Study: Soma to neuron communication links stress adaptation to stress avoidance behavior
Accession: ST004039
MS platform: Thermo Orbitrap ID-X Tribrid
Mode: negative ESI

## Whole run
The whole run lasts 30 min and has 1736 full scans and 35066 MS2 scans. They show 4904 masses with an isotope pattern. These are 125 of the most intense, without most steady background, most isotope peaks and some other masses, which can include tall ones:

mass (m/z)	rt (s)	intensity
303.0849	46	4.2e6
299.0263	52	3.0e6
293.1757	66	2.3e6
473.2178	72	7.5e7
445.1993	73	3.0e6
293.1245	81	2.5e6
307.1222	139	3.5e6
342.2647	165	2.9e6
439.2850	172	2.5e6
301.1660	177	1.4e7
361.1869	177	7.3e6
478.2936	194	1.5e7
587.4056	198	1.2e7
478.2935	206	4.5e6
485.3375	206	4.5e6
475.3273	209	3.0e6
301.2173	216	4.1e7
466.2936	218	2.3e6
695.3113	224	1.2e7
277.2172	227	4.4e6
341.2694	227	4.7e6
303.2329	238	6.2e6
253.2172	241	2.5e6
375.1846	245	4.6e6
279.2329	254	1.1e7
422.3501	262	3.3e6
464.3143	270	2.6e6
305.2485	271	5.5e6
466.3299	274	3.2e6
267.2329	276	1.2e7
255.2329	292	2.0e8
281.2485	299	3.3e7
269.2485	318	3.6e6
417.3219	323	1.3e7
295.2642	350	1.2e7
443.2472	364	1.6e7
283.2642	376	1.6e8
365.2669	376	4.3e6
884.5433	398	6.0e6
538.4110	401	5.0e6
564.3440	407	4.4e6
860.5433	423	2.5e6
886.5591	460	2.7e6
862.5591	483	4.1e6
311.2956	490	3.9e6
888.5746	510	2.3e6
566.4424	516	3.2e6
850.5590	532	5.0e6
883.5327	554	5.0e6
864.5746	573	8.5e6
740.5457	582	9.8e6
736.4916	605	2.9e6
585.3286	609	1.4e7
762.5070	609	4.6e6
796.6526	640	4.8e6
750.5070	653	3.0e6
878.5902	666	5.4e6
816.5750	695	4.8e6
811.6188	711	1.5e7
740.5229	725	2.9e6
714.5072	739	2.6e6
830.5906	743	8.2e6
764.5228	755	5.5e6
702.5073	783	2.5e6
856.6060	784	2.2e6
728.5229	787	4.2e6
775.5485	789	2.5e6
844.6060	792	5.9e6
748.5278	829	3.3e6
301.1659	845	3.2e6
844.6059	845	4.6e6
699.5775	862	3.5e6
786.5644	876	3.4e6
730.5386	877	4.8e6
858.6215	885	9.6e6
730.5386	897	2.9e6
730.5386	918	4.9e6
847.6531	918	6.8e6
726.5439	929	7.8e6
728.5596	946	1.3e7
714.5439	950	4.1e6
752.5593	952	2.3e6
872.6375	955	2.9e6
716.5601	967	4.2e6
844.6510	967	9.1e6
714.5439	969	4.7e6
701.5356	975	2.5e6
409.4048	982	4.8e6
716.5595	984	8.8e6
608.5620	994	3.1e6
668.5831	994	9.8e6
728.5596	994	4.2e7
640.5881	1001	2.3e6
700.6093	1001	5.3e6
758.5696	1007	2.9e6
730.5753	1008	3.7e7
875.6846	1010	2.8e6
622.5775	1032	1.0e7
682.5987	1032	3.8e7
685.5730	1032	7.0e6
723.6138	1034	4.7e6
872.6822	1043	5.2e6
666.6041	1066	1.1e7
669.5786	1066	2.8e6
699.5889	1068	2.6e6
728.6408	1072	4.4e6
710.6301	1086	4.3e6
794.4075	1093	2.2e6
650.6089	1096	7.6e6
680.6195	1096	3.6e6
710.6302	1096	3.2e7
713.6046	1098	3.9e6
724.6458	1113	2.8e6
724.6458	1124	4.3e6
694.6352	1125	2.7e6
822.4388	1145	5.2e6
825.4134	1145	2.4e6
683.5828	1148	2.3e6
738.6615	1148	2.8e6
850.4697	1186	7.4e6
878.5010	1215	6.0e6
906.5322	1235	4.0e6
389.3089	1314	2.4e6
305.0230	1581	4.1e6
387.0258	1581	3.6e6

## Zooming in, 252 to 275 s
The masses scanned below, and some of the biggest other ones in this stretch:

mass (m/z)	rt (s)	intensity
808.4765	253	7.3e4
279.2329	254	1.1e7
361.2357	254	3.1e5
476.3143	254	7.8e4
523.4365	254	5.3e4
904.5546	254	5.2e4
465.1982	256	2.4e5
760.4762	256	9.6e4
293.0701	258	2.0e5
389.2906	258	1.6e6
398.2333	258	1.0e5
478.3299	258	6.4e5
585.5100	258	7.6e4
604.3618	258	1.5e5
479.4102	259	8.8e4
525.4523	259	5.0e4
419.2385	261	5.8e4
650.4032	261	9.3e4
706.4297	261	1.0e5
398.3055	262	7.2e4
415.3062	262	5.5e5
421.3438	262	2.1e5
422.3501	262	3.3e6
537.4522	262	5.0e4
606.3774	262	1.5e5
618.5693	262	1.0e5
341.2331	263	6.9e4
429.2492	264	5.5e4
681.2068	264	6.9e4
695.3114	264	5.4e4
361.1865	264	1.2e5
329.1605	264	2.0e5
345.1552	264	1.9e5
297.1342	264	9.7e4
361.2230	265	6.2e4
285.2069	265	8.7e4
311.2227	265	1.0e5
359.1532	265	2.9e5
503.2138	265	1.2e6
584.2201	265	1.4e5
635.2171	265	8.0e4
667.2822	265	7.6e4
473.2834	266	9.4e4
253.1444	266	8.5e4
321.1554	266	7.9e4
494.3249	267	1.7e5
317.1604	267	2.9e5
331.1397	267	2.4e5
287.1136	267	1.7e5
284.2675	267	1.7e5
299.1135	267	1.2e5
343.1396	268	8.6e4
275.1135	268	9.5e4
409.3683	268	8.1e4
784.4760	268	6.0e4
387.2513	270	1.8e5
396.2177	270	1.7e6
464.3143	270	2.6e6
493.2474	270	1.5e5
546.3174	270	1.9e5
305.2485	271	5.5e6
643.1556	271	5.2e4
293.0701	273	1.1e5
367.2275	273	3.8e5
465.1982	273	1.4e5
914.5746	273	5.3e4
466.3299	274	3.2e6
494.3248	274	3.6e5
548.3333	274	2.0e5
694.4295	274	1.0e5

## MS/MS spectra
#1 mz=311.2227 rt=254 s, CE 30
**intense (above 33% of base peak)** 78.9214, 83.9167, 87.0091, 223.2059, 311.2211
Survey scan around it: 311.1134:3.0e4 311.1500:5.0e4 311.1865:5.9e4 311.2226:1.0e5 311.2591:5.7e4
The ion is C18H31O4-.
Peak formulas, by exact mass: 311.2211 C18H31O4- precursor; 223.2059 C15H27O- loss of C3H4O3; 87.0091 C3H3O3-

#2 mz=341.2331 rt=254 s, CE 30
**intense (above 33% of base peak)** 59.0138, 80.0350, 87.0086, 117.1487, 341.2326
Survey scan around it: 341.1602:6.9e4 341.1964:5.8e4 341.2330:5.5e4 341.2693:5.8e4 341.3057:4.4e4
The ion is C19H33O5-.
Peak formulas, by exact mass: 341.2326 C19H33O5- precursor; 87.0086 C3H3O3-; 59.0138 C2H3O2-

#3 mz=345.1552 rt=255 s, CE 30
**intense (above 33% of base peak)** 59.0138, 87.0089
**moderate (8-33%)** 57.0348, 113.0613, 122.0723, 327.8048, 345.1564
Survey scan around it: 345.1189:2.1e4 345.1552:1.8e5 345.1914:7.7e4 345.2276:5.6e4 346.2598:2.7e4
The ion is C16H25O8-.
Peak formulas, by exact mass: 345.1564 C16H25O8- precursor; 113.0613 C6H9O2-; 87.0089 C3H3O3-; 59.0138 C2H3O2-; 57.0348 C3H5O-

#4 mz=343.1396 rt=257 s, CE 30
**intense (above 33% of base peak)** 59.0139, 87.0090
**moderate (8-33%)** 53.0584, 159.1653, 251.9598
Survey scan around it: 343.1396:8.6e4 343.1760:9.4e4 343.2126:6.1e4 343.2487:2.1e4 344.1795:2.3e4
The ion is C16H23O8-.
Peak formulas, by exact mass: 87.0090 C3H3O3-; 59.0139 C2H3O2-

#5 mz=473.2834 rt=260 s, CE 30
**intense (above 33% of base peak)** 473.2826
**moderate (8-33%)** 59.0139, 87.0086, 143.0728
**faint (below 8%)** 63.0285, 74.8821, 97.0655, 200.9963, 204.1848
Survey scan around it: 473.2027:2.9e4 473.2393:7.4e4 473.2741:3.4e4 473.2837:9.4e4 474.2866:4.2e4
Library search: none. No formula scored well. The spectrum may be mixed.

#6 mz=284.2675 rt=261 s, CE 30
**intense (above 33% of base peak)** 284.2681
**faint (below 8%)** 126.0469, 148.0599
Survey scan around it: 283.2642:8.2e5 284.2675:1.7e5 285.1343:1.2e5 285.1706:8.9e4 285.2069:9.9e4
The ion is C18H35O2-. The selected precursor is its M+1 isotope peak.

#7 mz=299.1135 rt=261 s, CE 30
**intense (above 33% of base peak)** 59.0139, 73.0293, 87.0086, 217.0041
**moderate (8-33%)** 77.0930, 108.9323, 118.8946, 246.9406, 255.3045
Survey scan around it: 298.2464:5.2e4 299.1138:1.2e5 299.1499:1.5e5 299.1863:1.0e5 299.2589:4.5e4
Tentative composition C14H19O7-. A better scan would help confirm this. The spectrum may be mixed.

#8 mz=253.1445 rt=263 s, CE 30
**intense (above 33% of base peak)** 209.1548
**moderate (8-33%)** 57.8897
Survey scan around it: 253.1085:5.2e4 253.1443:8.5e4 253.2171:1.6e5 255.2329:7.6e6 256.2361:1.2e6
Likely formula C14H22O4 ([M-H]-, ion C14H21O4-). A better scan would help confirm this. The spectrum may be mixed.
Chance of each structure for C14H22O4 [M-H]-: C=C1C(=O)OC(CCCCCCCC)C1C(=O)O 23%; 4-methyl-2-octyl-5-oxo-2H-furan-3-carboxylic acid, CCCCCCCCC1OC(=O)C(C)=C1C(=O)O 5%; something else 72%
Peak formulas, by exact mass: 209.1548 C13H21O2- loss of CO2

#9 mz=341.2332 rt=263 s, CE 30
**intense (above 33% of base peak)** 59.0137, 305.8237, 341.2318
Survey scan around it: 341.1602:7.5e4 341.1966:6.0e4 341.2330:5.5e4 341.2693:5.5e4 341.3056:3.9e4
Tentative composition C19H33O5-. A better scan would help confirm this. The spectrum may be mixed.
Peak formulas, by exact mass: 341.2318 C19H33O5- precursor; 59.0137 C2H3O2-

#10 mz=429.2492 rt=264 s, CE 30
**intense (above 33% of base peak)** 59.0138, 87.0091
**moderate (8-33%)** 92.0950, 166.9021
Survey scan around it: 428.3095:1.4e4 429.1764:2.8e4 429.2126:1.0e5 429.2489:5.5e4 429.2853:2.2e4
Tentative composition C22H37O8-. The spectrum may be mixed.
Peak formulas, by exact mass: 87.0091 C3H3O3-; 59.0138 C2H3O2-

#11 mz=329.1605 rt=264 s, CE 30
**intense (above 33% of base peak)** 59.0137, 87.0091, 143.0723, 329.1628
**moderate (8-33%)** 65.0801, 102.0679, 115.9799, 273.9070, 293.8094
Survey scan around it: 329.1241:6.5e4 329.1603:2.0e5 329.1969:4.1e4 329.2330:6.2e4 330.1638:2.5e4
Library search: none. No formula scored well.

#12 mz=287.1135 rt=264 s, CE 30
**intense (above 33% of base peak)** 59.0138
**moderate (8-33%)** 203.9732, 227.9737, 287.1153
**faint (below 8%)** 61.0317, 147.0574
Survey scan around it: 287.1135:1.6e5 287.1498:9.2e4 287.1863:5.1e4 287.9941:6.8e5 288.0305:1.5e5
Tentative composition C13H19O7-. The spectrum may be mixed.
Peak formulas, by exact mass: 287.1153 C13H19O7- precursor; 59.0138 C2H3O2-

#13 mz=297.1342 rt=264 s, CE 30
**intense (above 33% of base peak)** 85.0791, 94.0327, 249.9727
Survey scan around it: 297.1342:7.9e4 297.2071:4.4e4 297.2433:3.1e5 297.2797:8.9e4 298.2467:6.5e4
Tentative composition C15H21O6-. A better scan would help confirm this. The spectrum may be mixed.

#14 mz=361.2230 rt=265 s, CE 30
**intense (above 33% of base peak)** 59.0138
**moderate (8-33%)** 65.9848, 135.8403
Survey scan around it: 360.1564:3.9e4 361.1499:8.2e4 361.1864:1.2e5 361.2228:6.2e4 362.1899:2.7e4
The ion is C18H33O7-.
Peak formulas, by exact mass: 59.0138 C2H3O2-

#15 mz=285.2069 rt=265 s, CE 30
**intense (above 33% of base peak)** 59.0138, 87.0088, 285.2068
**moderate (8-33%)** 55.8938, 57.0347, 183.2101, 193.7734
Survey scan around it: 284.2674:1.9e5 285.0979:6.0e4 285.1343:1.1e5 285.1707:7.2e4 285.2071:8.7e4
The ion is C16H29O4-.
Peak formulas, by exact mass: 285.2068 C16H29O4- precursor; 87.0088 C3H3O3-; 59.0138 C2H3O2-; 57.0347 C3H5O-

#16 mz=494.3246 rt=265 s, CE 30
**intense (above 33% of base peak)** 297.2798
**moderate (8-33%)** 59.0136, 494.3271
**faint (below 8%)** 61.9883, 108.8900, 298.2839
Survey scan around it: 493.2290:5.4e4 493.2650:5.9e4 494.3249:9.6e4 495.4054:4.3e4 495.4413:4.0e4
A weak lead: LPE 19:0, C24H50NO7P, [M-H]-.
Peak formulas, by exact mass: 494.3271 C24H49NO7P- precursor; 297.2798 C19H37O2-; 59.0136 C2H3O2-

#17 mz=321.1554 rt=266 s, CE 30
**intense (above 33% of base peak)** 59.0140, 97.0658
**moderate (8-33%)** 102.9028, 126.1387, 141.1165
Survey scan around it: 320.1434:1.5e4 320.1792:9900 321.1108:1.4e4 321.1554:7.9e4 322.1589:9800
The ion is C14H25O8-.
Peak formulas, by exact mass: 97.0658 C6H9O-; 59.0140 C2H3O2-

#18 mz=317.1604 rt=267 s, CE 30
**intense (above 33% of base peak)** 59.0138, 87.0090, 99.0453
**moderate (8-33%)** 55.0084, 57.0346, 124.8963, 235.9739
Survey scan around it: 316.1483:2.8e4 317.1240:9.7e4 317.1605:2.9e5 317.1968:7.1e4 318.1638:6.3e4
Tentative composition C15H25O7-.
Peak formulas, by exact mass: 99.0453 C5H7O2-; 87.0090 C3H3O3-; 59.0138 C2H3O2-; 57.0346 C3H5O-

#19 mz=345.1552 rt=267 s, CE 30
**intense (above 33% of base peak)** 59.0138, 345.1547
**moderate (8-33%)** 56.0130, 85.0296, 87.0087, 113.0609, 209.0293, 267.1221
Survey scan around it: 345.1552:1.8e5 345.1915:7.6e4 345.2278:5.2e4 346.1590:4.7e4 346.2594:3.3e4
The ion is C16H25O8-.
Peak formulas, by exact mass: 345.1547 C16H25O8- precursor; 209.0293 C6H9O8-; 113.0609 C6H9O2-; 87.0087 C3H3O3-; 85.0296 C4H5O2-; 59.0138 C2H3O2-

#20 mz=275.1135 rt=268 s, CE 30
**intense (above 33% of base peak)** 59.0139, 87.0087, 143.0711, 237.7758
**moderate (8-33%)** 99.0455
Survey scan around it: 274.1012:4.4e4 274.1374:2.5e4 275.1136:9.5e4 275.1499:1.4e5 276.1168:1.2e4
The ion is C12H19O7-.
Peak formulas, by exact mass: 143.0711 C7H11O3-; 99.0455 C5H7O2-; 87.0087 C3H3O3-; 59.0139 C2H3O2-

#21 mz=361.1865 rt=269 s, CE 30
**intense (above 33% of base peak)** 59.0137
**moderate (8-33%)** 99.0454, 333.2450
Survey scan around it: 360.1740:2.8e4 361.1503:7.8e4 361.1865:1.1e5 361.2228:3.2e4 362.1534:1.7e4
The ion is C17H29O8-.
Peak formulas, by exact mass: 99.0454 C5H7O2-; 59.0137 C2H3O2-

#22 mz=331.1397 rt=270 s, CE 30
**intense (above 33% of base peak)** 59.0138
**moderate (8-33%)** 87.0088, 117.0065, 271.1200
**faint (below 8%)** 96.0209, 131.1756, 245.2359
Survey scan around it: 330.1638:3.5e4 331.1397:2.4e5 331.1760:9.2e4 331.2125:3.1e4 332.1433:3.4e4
The ion is C15H23O8-.
Peak formulas, by exact mass: 87.0088 C3H3O3-; 59.0138 C2H3O2-

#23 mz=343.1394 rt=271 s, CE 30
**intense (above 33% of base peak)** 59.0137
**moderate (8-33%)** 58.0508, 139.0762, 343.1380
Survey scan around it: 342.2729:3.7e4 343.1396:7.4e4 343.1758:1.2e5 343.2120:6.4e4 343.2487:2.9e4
The ion is C16H23O8-.
Peak formulas, by exact mass: 343.1380 C16H23O8- precursor; 139.0762 C8H11O2-; 59.0137 C2H3O2-

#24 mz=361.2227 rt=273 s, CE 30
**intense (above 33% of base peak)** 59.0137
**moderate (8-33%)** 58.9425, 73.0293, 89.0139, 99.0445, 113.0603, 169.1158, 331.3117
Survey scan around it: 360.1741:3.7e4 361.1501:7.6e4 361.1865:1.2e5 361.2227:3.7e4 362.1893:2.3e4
The ion is C18H33O7-.
Peak formulas, by exact mass: 113.0603 C6H9O2-; 99.0445 C5H7O2-; 73.0293 C3H5O2-; 59.0137 C2H3O2-

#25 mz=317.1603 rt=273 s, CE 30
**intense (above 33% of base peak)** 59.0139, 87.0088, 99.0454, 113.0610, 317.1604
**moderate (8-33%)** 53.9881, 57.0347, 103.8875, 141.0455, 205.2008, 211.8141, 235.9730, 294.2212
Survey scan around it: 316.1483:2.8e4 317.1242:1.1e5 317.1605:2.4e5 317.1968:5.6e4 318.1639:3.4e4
The ion is C15H25O7-.
Peak formulas, by exact mass: 317.1604 C15H25O7- precursor; 113.0610 C6H9O2-; 99.0454 C5H7O2-; 87.0088 C3H3O3-; 59.0139 C2H3O2-; 57.0347 C3H5O-

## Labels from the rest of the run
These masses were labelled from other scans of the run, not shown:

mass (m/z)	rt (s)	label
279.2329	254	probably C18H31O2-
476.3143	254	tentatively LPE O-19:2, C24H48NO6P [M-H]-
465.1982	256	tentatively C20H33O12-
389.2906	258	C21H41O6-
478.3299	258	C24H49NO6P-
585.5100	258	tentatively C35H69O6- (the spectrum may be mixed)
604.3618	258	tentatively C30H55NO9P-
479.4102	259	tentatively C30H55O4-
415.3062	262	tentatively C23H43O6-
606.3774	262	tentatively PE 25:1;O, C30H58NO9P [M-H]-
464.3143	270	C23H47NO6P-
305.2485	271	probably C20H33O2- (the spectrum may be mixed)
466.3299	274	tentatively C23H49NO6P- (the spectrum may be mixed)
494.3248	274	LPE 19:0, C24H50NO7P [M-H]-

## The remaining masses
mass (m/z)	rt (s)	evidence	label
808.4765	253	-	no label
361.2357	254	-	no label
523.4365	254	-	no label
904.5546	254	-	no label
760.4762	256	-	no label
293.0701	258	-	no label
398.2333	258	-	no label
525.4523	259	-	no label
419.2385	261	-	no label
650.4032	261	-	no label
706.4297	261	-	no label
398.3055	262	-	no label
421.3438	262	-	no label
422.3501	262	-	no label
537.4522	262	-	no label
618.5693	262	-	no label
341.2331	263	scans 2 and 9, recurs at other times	C19H33O5- (perhaps background, or a peak's tail)
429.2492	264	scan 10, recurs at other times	tentatively C22H37O8- (the spectrum may be mixed) (perhaps background, or a peak's tail)
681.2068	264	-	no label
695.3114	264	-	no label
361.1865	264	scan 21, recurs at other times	C17H29O8- (perhaps background, or a peak's tail)
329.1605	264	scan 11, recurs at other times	no label (perhaps background, or a peak's tail)
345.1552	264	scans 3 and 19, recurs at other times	C16H25O8- (perhaps background, or a peak's tail)
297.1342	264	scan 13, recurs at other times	tentatively C15H21O6- (the spectrum may be mixed) (perhaps background, or a peak's tail)
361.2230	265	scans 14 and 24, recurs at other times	C18H33O7- (perhaps background, or a peak's tail)
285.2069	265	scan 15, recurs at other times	C16H29O4- (perhaps background, or a peak's tail)
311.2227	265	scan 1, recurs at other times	C18H31O4- (perhaps background, or a peak's tail)
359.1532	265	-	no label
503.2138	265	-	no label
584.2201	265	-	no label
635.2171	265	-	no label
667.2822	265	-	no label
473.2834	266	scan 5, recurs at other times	no label (perhaps background, or a peak's tail)
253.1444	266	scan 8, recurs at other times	probably C14H22O4 [M-H]- (the spectrum may be mixed) (perhaps background, or a peak's tail)
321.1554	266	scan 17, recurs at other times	C14H25O8- (perhaps background, or a peak's tail)
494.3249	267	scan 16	tentatively LPE 19:0, C24H50NO7P [M-H]-
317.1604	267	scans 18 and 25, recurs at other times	tentatively C15H25O7- (perhaps background, or a peak's tail)
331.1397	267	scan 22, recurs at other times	C15H23O8- (perhaps background, or a peak's tail)
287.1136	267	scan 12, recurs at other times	tentatively C13H19O7- (the spectrum may be mixed) (perhaps background, or a peak's tail)
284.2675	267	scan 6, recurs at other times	perhaps an isotope peak of C18H35O2- (perhaps background, or a peak's tail)
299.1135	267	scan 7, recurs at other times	tentatively C14H19O7- (the spectrum may be mixed) (perhaps background, or a peak's tail)
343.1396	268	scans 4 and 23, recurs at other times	C16H23O8- (perhaps background, or a peak's tail)
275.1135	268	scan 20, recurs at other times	C12H19O7- (perhaps background, or a peak's tail)
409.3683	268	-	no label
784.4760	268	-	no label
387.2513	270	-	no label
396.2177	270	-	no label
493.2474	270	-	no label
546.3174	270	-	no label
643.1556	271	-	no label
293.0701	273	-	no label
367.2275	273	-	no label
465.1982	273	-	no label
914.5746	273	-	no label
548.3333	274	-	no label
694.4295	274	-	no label